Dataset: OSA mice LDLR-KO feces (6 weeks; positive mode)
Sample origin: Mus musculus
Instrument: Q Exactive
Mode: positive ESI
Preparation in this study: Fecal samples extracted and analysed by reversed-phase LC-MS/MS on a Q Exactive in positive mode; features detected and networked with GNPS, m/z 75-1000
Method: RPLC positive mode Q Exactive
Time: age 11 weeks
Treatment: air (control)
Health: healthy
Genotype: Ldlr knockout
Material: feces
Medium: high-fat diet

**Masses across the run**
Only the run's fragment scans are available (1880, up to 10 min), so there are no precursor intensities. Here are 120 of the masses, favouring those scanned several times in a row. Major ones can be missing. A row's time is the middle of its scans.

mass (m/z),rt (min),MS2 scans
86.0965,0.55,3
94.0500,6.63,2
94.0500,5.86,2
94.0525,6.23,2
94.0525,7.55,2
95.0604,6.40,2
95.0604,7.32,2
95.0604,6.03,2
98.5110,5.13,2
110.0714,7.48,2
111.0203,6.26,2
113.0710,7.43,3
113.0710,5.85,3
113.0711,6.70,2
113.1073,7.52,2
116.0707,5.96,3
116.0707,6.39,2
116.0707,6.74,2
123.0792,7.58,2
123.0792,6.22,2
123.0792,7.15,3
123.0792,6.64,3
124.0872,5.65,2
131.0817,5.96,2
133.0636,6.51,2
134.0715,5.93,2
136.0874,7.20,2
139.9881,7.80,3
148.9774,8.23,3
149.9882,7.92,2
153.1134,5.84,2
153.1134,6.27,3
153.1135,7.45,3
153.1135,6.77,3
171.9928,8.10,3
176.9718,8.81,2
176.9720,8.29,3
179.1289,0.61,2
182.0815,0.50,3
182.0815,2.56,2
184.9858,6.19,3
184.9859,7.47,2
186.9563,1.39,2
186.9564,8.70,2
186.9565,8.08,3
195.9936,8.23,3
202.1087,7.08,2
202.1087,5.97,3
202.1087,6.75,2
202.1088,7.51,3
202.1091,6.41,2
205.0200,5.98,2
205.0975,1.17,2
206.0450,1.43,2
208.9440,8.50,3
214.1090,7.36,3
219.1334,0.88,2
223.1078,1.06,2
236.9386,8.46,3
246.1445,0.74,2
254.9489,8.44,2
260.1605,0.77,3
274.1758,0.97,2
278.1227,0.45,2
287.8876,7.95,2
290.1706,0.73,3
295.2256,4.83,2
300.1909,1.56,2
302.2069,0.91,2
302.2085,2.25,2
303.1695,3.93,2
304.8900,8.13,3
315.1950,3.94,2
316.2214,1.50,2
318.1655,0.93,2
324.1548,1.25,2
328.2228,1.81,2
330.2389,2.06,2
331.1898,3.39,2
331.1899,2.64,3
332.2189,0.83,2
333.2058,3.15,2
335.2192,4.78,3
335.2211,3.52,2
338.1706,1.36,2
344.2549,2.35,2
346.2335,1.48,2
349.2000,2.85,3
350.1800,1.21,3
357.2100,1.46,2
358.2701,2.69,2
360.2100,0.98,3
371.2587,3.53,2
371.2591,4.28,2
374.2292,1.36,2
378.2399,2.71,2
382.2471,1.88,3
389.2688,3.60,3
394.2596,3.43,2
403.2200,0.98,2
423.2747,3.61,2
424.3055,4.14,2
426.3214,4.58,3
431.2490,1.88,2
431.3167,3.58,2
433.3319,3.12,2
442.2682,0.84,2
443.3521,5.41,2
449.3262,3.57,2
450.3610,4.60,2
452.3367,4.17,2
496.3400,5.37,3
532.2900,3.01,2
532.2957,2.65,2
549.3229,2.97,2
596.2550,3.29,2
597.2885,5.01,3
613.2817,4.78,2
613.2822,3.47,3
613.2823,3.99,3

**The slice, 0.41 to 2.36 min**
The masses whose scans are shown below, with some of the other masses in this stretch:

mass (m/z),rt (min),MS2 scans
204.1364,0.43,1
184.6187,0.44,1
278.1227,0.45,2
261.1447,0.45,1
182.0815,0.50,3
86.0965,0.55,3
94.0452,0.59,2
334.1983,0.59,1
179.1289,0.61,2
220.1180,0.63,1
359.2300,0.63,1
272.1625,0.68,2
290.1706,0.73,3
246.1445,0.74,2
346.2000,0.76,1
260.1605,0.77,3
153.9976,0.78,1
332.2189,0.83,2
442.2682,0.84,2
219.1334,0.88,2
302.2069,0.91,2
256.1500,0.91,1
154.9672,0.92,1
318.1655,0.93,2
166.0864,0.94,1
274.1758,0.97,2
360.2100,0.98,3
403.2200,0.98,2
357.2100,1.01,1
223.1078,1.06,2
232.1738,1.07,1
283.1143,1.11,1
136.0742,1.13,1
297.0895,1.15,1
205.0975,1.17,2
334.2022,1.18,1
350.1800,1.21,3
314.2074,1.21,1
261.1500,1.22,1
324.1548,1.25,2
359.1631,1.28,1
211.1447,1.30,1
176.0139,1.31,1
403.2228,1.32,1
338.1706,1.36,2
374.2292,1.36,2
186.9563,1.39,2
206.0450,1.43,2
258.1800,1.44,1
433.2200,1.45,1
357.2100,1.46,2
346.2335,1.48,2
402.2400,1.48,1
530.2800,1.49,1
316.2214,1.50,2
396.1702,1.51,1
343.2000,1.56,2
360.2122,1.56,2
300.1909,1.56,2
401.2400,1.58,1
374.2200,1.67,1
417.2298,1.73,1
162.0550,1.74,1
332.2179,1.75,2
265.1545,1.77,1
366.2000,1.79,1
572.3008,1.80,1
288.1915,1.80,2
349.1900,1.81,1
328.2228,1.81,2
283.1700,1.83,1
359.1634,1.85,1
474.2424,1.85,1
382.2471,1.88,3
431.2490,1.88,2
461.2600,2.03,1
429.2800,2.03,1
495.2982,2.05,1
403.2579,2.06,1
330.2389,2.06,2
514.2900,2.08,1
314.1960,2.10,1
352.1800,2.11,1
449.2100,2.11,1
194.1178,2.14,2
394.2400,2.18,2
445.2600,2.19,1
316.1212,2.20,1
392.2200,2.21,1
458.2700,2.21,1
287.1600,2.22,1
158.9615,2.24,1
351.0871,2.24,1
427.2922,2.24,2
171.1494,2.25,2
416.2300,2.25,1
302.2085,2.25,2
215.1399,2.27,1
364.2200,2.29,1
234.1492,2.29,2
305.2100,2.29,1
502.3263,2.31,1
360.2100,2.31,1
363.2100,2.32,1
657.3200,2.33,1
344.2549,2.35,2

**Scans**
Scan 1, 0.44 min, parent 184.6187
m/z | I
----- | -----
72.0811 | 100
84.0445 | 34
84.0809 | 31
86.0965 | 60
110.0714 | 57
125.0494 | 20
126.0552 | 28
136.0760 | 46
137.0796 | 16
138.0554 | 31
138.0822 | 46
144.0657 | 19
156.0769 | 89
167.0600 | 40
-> Not annotated.

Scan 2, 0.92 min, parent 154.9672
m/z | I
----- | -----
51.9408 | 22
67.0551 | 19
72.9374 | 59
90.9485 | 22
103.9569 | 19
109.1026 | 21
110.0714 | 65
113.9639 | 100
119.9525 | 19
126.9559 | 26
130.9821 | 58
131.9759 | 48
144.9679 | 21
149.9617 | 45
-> Likely inorganic or metal-containing ion.

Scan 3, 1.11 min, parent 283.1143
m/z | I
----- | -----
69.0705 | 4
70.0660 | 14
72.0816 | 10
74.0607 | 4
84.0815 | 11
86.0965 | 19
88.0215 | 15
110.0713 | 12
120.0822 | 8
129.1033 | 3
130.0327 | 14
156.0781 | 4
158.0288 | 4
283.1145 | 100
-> Small ions: 74.0607 C3H8NO+, 72.0816 C4H10N+, 70.0660 C4H8N+, 69.0705 C5H9+.

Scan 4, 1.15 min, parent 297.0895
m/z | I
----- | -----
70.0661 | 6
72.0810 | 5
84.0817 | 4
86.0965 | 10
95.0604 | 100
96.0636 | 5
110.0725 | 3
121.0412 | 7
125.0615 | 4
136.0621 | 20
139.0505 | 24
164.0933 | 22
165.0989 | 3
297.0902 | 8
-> Small ions: 95.0604 C5H7N2+, 86.0965 C5H12N+, 72.0810 C4H10N+, 70.0661 C4H8N+.

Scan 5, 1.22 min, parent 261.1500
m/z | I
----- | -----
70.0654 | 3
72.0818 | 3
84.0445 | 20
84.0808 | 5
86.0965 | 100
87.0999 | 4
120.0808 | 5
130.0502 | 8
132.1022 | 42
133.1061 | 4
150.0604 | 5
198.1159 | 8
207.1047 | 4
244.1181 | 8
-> No confident match or formula.

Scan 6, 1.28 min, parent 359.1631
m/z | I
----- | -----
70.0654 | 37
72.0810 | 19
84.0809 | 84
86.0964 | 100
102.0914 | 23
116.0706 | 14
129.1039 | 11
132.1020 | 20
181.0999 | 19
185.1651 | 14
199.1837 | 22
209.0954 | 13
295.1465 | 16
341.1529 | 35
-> Assigned product ions: 341.1529 C16H25N2O4S+, 86.0964 C5H12N+, 84.0809 C5H10N+, 70.0654 C4H8N+. Likely formula C16H26N2O5S ([M+H]+, ion C16H27N2O5S+).

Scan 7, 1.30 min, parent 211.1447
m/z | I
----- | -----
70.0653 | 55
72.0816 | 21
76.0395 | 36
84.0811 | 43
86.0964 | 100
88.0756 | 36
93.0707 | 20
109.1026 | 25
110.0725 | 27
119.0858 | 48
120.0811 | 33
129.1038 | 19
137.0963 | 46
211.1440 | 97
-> Fragment formulas: 137.0963 C9H13O+, 119.0858 C9H11+, 86.0964 C5H12N+, 70.0653 C4H8N+. Best ion formula, uncertain: C11H19N2O2+.

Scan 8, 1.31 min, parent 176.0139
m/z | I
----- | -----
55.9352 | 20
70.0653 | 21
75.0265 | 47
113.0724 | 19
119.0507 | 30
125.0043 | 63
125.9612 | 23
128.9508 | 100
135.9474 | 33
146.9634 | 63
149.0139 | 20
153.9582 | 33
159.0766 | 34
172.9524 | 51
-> Likely metal adduct ion.

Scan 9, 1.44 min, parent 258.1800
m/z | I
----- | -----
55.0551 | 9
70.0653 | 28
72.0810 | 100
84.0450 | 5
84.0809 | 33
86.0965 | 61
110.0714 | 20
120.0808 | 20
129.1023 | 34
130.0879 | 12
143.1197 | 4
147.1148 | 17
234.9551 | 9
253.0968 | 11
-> Formula candidates: C12H24N3O3+, score 0.08. Small ions: 86.0965 C5H12N+, 84.0809 C5H10N+, 72.0810 C4H10N+, 70.0653 C4H8N+, 55.0551 C4H7+.

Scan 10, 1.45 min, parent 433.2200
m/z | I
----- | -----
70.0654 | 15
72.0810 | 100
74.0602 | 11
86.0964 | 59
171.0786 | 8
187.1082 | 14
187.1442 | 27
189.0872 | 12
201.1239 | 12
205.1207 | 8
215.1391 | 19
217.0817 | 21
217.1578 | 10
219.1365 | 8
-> Small ions: 86.0964 C5H12N+, 74.0602 C3H8NO+, 72.0810 C4H10N+, 70.0654 C4H8N+.

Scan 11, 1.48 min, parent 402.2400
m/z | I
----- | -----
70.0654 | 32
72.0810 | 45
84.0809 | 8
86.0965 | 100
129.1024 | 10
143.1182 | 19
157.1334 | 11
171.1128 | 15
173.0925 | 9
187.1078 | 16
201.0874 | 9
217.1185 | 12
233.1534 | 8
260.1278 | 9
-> Small ions: 86.0965 C5H12N+, 84.0809 C5H10N+, 72.0810 C4H10N+, 70.0654 C4H8N+.

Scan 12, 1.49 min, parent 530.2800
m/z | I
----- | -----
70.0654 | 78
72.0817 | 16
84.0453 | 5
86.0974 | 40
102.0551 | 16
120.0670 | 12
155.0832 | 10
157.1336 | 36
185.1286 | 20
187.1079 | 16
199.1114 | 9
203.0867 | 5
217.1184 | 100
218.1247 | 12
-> Best ion formula, uncertain: C23H40N5O9+.

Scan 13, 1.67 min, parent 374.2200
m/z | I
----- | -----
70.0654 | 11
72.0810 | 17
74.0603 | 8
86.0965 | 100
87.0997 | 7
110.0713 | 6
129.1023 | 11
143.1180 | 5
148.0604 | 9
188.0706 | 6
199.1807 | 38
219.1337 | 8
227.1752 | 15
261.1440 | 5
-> Small ions: 86.0965 C5H12N+, 74.0603 C3H8NO+, 72.0810 C4H10N+, 70.0654 C4H8N+.

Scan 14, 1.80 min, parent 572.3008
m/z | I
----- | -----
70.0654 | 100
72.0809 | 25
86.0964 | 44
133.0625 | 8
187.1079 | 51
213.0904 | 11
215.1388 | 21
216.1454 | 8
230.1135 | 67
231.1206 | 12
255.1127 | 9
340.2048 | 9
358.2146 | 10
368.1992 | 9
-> Small ions: 86.0964 C5H12N+, 72.0809 C4H10N+, 70.0654 C4H8N+.

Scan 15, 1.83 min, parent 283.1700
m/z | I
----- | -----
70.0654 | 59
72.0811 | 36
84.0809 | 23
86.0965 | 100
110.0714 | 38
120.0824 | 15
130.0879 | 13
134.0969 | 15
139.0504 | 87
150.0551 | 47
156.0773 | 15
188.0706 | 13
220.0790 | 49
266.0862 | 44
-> Small ions: 134.0969 C9H12N+, 86.0965 C5H12N+, 84.0809 C5H10N+, 72.0811 C4H10N+, 70.0654 C4H8N+.

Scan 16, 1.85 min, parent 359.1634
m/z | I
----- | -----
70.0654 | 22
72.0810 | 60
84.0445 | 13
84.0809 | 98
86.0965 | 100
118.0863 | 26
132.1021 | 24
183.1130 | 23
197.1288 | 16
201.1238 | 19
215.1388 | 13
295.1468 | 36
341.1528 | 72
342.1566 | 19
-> Likely formula C16H26N2O5S ([M+H]+, ion C16H27N2O5S+).

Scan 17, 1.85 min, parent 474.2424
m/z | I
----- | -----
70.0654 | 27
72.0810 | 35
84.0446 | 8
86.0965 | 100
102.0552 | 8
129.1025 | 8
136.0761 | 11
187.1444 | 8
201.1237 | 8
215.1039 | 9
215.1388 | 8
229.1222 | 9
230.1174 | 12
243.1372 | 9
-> Small ions: 136.0761 C8H10NO+, 102.0552 C4H8NO2+, 86.0965 C5H12N+, 72.0810 C4H10N+, 70.0654 C4H8N+.

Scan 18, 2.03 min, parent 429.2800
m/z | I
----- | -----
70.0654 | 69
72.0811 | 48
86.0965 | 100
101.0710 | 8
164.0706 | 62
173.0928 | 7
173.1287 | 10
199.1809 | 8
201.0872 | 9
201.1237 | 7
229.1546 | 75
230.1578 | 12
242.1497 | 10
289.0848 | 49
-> Small ions: 101.0710 C4H9N2O+, 86.0965 C5H12N+, 72.0811 C4H10N+, 70.0654 C4H8N+.

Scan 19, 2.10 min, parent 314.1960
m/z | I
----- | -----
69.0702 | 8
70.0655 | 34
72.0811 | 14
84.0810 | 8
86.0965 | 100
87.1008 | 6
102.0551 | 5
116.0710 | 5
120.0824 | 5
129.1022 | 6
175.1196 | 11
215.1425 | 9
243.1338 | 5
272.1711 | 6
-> Best ion formula, uncertain: C16H28NO5+. This spectrum alone may not be enough to confirm it.

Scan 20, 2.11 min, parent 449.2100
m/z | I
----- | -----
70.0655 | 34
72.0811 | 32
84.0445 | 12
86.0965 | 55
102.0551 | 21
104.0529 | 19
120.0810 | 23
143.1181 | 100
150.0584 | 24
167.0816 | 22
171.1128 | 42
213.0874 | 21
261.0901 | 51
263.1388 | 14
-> Formula candidates: C23H33N2O5S+, score 0.18. Small ions: 120.0810 C8H10N+, 102.0551 C4H8NO2+, 86.0965 C5H12N+, 72.0811 C4H10N+, 70.0655 C4H8N+.

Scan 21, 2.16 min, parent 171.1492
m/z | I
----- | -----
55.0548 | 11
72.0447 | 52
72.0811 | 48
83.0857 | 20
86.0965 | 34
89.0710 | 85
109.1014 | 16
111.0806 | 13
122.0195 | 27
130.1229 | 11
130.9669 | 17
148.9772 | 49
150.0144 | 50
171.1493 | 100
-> [M+H]+ of C9H18N2O; a weak lead is 3-Cyclohexyl-1,1-dimethylurea, CN(C)C(=O)NC1CCCCC1 or something close to it.
Candidates for C9H18N2O [M+H]+, with the chance of each: 0.29 3-Cyclohexyl-1,1-dimethylurea, CN(C)C(=O)NC1CCCCC1; 0.71 not listed

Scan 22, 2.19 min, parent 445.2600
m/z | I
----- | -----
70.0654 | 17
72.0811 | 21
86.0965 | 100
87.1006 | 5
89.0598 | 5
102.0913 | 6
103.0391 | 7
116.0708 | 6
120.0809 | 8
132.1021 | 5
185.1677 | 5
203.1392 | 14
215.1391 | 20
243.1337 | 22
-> Small ions: 120.0809 C8H10N+, 103.0391 C4H7O3+, 86.0965 C5H12N+, 72.0811 C4H10N+, 70.0654 C4H8N+.

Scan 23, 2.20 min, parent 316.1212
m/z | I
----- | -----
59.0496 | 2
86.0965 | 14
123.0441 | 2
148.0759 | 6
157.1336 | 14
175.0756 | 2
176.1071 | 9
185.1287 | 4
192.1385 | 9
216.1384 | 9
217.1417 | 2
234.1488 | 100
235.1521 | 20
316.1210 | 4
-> Peaks explained: 234.1488 C14H20NO2+, 216.1384 C14H18NO+, 192.1385 C12H18NO+, 176.1071 C11H14NO+, 148.0759 C9H10NO+, 86.0965 C5H12N+. Best ion formula, uncertain: C14H22NO5S+.

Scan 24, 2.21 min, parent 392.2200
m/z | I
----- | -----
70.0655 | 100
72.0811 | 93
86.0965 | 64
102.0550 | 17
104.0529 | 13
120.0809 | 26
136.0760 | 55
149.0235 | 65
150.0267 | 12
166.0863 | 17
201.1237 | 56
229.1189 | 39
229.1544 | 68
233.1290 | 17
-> [M+H]+ of C20H29N3O5; a weak lead is Tyr-Pro-Ile, CCC(C)C(NC(=O)C1CCCN1C(=O)C(N)Cc1ccc(O)cc1)C(=O)O or something close to it.

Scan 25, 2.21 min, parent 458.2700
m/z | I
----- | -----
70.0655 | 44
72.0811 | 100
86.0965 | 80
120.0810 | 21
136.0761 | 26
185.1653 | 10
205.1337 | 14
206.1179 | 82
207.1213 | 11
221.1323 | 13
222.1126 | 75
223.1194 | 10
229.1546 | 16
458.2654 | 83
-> Small ions: 120.0810 C8H10N+, 86.0965 C5H12N+, 72.0811 C4H10N+, 70.0655 C4H8N+.

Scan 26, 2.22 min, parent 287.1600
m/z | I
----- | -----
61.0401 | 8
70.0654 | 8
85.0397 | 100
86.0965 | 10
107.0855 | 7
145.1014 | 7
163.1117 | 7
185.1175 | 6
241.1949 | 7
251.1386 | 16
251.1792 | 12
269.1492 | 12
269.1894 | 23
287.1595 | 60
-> Peaks explained: 251.1386 C13H19N2O3+, 85.0397 C3H5N2O+. Best ion formula, uncertain: C13H23N2O5+.
Candidates for C13H22N2O5 [M+H]+, with the chance of each: 0.12 O=C(O)CCCCCCCC(C(=O)O)C1CNC(=O)N1 (in silico); 0.88 not listed

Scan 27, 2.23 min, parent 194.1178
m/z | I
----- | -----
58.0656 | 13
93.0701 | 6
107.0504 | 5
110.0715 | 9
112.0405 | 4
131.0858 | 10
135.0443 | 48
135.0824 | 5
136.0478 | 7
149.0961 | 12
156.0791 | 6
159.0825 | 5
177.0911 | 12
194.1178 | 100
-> Likely formula C11H15NO2 ([M+H]+, ion C11H16NO2+).
Candidates for C11H15NO2 [M+H]+, with the chance of each: 0.06 1,3-Benzodioxolylbutanamine, CCC(N)Cc1ccc2c(c1)OCO2; 0.05 3-(cyclohexylmethylidene)pyrrolidine-2,5-dione, O=C1CC(=CC2CCCCC2)C(=O)N1; 0.03 4-cyclohex-3-en-1-ylpiperidine-2,6-dione, O=C1CC(C2CC=CCC2)CC(=O)N1; 0.86 not listed

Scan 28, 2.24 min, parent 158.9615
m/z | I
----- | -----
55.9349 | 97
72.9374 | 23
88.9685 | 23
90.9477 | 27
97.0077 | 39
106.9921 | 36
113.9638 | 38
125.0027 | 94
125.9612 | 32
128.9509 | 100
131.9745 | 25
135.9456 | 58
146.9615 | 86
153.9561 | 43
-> Likely salt cluster ion.

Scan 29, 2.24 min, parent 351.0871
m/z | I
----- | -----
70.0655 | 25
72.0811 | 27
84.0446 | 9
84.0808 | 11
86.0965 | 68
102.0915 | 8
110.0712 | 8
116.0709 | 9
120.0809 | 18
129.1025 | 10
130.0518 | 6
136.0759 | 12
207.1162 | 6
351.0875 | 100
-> Small ions: 120.0809 C8H10N+, 86.0965 C5H12N+, 84.0808 C5H10N+, 72.0811 C4H10N+, 70.0655 C4H8N+.

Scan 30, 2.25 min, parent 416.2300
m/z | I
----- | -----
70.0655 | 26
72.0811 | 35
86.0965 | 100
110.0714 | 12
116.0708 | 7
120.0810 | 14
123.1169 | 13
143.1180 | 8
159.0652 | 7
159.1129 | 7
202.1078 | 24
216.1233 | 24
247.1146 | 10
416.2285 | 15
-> Small ions: 123.1169 C9H15+, 120.0810 C8H10N+, 86.0965 C5H12N+, 72.0811 C4H10N+, 70.0655 C4H8N+.

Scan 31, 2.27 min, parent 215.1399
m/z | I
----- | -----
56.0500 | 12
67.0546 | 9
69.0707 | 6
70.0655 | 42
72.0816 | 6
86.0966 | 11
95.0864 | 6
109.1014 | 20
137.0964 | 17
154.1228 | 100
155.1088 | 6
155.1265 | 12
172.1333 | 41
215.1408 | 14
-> [M+H]+ of C10H18N2O3, probably Dethiobiotin, CC1NC(=O)NC1CCCCCC(=O)O. A better scan would help confirm this.
Candidates for C10H18N2O3 [M+H]+, with the chance of each: 0.72 Dethiobiotin, CC1NC(=O)NC1CCCCCC(=O)O; 0.28 not listed

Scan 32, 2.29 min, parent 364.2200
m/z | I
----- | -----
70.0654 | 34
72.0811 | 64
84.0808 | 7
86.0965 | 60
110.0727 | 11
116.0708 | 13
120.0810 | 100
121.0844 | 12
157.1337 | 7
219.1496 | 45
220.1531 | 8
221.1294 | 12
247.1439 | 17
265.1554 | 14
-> Likely formula C19H29N3O4 ([M+H]+, ion C19H30N3O4+).
Candidates for C19H29N3O4 [M+H]+, with the chance of each: 0.06 Phe-Val-Val, CC(C)C(NC(=O)C(NC(=O)C(N)Cc1ccccc1)C(C)C)C(=O)O; 0.04 Val-Phe-Val, CC(C)C(N)C(=O)NC(Cc1ccccc1)C(=O)NC(C(=O)O)C(C)C; 0.90 not listed

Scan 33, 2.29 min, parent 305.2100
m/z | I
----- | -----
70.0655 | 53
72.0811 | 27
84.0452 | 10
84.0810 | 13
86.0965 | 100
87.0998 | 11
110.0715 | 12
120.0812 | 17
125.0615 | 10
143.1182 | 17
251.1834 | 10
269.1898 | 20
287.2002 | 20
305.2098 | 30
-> Neutral losses: H2O to 287.2002, 2 H2O to 269.1898. Small ions: 86.0965 C5H12N+, 84.0810 C5H10N+, 84.0452 C4H6NO+, 72.0811 C4H10N+, 70.0655 C4H8N+.

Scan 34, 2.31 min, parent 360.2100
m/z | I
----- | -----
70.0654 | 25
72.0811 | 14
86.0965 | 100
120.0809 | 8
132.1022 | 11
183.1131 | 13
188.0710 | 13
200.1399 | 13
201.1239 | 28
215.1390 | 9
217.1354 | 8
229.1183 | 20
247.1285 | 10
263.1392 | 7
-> Small ions: 120.0809 C8H10N+, 86.0965 C5H12N+, 72.0811 C4H10N+, 70.0654 C4H8N+.

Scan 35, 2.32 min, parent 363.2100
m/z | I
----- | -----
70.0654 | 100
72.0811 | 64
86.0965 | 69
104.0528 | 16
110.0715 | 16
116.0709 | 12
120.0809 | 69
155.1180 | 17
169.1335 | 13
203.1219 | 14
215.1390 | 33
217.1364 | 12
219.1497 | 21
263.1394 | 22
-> Best ion formula, uncertain: C19H28N3O4+. What was isolated is the M+1 isotope of that ion.

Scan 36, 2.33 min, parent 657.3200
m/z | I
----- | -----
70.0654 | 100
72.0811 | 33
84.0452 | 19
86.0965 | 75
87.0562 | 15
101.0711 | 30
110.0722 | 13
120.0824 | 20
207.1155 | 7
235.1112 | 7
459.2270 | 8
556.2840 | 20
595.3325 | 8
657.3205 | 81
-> Likely formula C30H46N6O9 ([M+Na]+, ion C30H46N6NaO9+). This ion alone may not settle the call.

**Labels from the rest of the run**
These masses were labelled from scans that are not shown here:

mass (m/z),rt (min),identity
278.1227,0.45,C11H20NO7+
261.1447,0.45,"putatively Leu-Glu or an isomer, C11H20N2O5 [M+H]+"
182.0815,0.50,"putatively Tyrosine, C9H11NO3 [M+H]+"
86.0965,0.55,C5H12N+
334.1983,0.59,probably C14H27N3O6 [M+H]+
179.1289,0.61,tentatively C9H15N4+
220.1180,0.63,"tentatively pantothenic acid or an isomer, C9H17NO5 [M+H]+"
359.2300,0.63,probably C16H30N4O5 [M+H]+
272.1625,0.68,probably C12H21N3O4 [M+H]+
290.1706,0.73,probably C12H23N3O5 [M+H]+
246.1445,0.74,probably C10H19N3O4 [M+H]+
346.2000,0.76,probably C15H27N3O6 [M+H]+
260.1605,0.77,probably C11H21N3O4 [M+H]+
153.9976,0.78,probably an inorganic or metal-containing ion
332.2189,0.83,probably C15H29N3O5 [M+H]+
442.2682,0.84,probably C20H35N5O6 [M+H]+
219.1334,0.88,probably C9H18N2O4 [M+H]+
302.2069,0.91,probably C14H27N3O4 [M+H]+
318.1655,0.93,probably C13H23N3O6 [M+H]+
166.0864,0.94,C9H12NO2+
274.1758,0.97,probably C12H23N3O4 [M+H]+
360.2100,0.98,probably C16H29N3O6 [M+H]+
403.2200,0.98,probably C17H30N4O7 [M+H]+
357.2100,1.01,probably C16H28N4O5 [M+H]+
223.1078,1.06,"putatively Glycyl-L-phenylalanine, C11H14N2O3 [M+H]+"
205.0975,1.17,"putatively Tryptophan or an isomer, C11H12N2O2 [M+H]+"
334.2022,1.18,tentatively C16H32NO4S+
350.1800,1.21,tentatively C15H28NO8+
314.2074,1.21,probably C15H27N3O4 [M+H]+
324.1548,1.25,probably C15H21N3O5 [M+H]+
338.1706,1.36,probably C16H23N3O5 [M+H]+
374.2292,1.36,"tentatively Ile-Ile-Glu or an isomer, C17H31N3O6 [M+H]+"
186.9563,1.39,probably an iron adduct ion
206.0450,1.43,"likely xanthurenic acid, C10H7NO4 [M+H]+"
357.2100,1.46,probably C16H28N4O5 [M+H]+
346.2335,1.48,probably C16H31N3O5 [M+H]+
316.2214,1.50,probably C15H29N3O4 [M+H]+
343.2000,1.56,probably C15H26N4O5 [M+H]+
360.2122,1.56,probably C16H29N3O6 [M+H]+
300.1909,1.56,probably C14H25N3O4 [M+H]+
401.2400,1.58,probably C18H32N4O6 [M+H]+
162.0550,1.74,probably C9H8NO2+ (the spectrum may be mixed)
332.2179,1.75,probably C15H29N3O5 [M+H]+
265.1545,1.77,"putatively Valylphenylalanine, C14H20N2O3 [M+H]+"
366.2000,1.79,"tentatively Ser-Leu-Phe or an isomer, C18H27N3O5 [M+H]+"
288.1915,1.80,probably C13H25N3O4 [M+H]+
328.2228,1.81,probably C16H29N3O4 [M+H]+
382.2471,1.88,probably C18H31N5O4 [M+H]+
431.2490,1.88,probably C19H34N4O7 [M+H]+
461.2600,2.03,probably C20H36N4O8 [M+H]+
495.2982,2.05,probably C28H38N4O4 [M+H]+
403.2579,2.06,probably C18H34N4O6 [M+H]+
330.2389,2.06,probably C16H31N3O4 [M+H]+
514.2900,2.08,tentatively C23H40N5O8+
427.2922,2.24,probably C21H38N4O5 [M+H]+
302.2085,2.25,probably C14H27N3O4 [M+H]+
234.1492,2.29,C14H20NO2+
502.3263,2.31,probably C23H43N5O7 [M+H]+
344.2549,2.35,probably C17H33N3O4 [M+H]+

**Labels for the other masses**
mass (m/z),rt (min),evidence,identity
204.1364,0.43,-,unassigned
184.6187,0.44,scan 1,unassigned
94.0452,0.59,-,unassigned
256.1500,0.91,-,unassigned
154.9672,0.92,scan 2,probably an inorganic or metal-containing ion
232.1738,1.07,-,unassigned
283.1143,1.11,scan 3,unassigned
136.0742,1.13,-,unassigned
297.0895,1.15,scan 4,unassigned
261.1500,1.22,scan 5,unassigned
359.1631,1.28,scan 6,probably C16H26N2O5S [M+H]+
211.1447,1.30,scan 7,tentatively C11H19N2O2+
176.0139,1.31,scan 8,probably a metal adduct ion
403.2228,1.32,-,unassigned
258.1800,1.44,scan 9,unassigned
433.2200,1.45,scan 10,unassigned
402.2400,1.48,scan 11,unassigned
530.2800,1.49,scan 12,tentatively C23H40N5O9+
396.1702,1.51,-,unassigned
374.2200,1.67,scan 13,unassigned
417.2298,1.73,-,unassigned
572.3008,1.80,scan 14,unassigned
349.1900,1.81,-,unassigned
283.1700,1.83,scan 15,unassigned
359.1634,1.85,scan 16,probably C16H26N2O5S [M+H]+
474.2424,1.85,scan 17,unassigned
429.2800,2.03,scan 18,unassigned
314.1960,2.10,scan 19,tentatively C16H28NO5+
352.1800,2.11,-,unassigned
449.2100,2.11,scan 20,unassigned
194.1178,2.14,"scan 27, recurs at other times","probably C11H15NO2 [M+H]+ (perhaps background, or a peak's tail)"
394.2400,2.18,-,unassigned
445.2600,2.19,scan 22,unassigned
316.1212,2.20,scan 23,tentatively C14H22NO5S+
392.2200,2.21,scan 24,"tentatively Tyr-Pro-Ile or an isomer, C20H29N3O5 [M+H]+"
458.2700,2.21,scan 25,unassigned
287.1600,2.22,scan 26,tentatively C13H23N2O5+
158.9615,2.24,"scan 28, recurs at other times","probably a salt cluster ion (perhaps background, or a peak's tail)"
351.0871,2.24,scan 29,unassigned
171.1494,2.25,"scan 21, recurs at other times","tentatively 3-Cyclohexyl-1,1-dimethylurea or an isomer, C9H18N2O [M+H]+ (perhaps background, or a peak's tail)"
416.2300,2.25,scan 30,unassigned
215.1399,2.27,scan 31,"likely Dethiobiotin, C10H18N2O3 [M+H]+"
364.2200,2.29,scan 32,probably C19H29N3O4 [M+H]+
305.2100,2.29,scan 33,unassigned
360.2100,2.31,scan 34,unassigned
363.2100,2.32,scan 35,perhaps an isotope peak of C19H28N3O4+
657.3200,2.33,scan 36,probably C30H46N6O9 [M+Na]+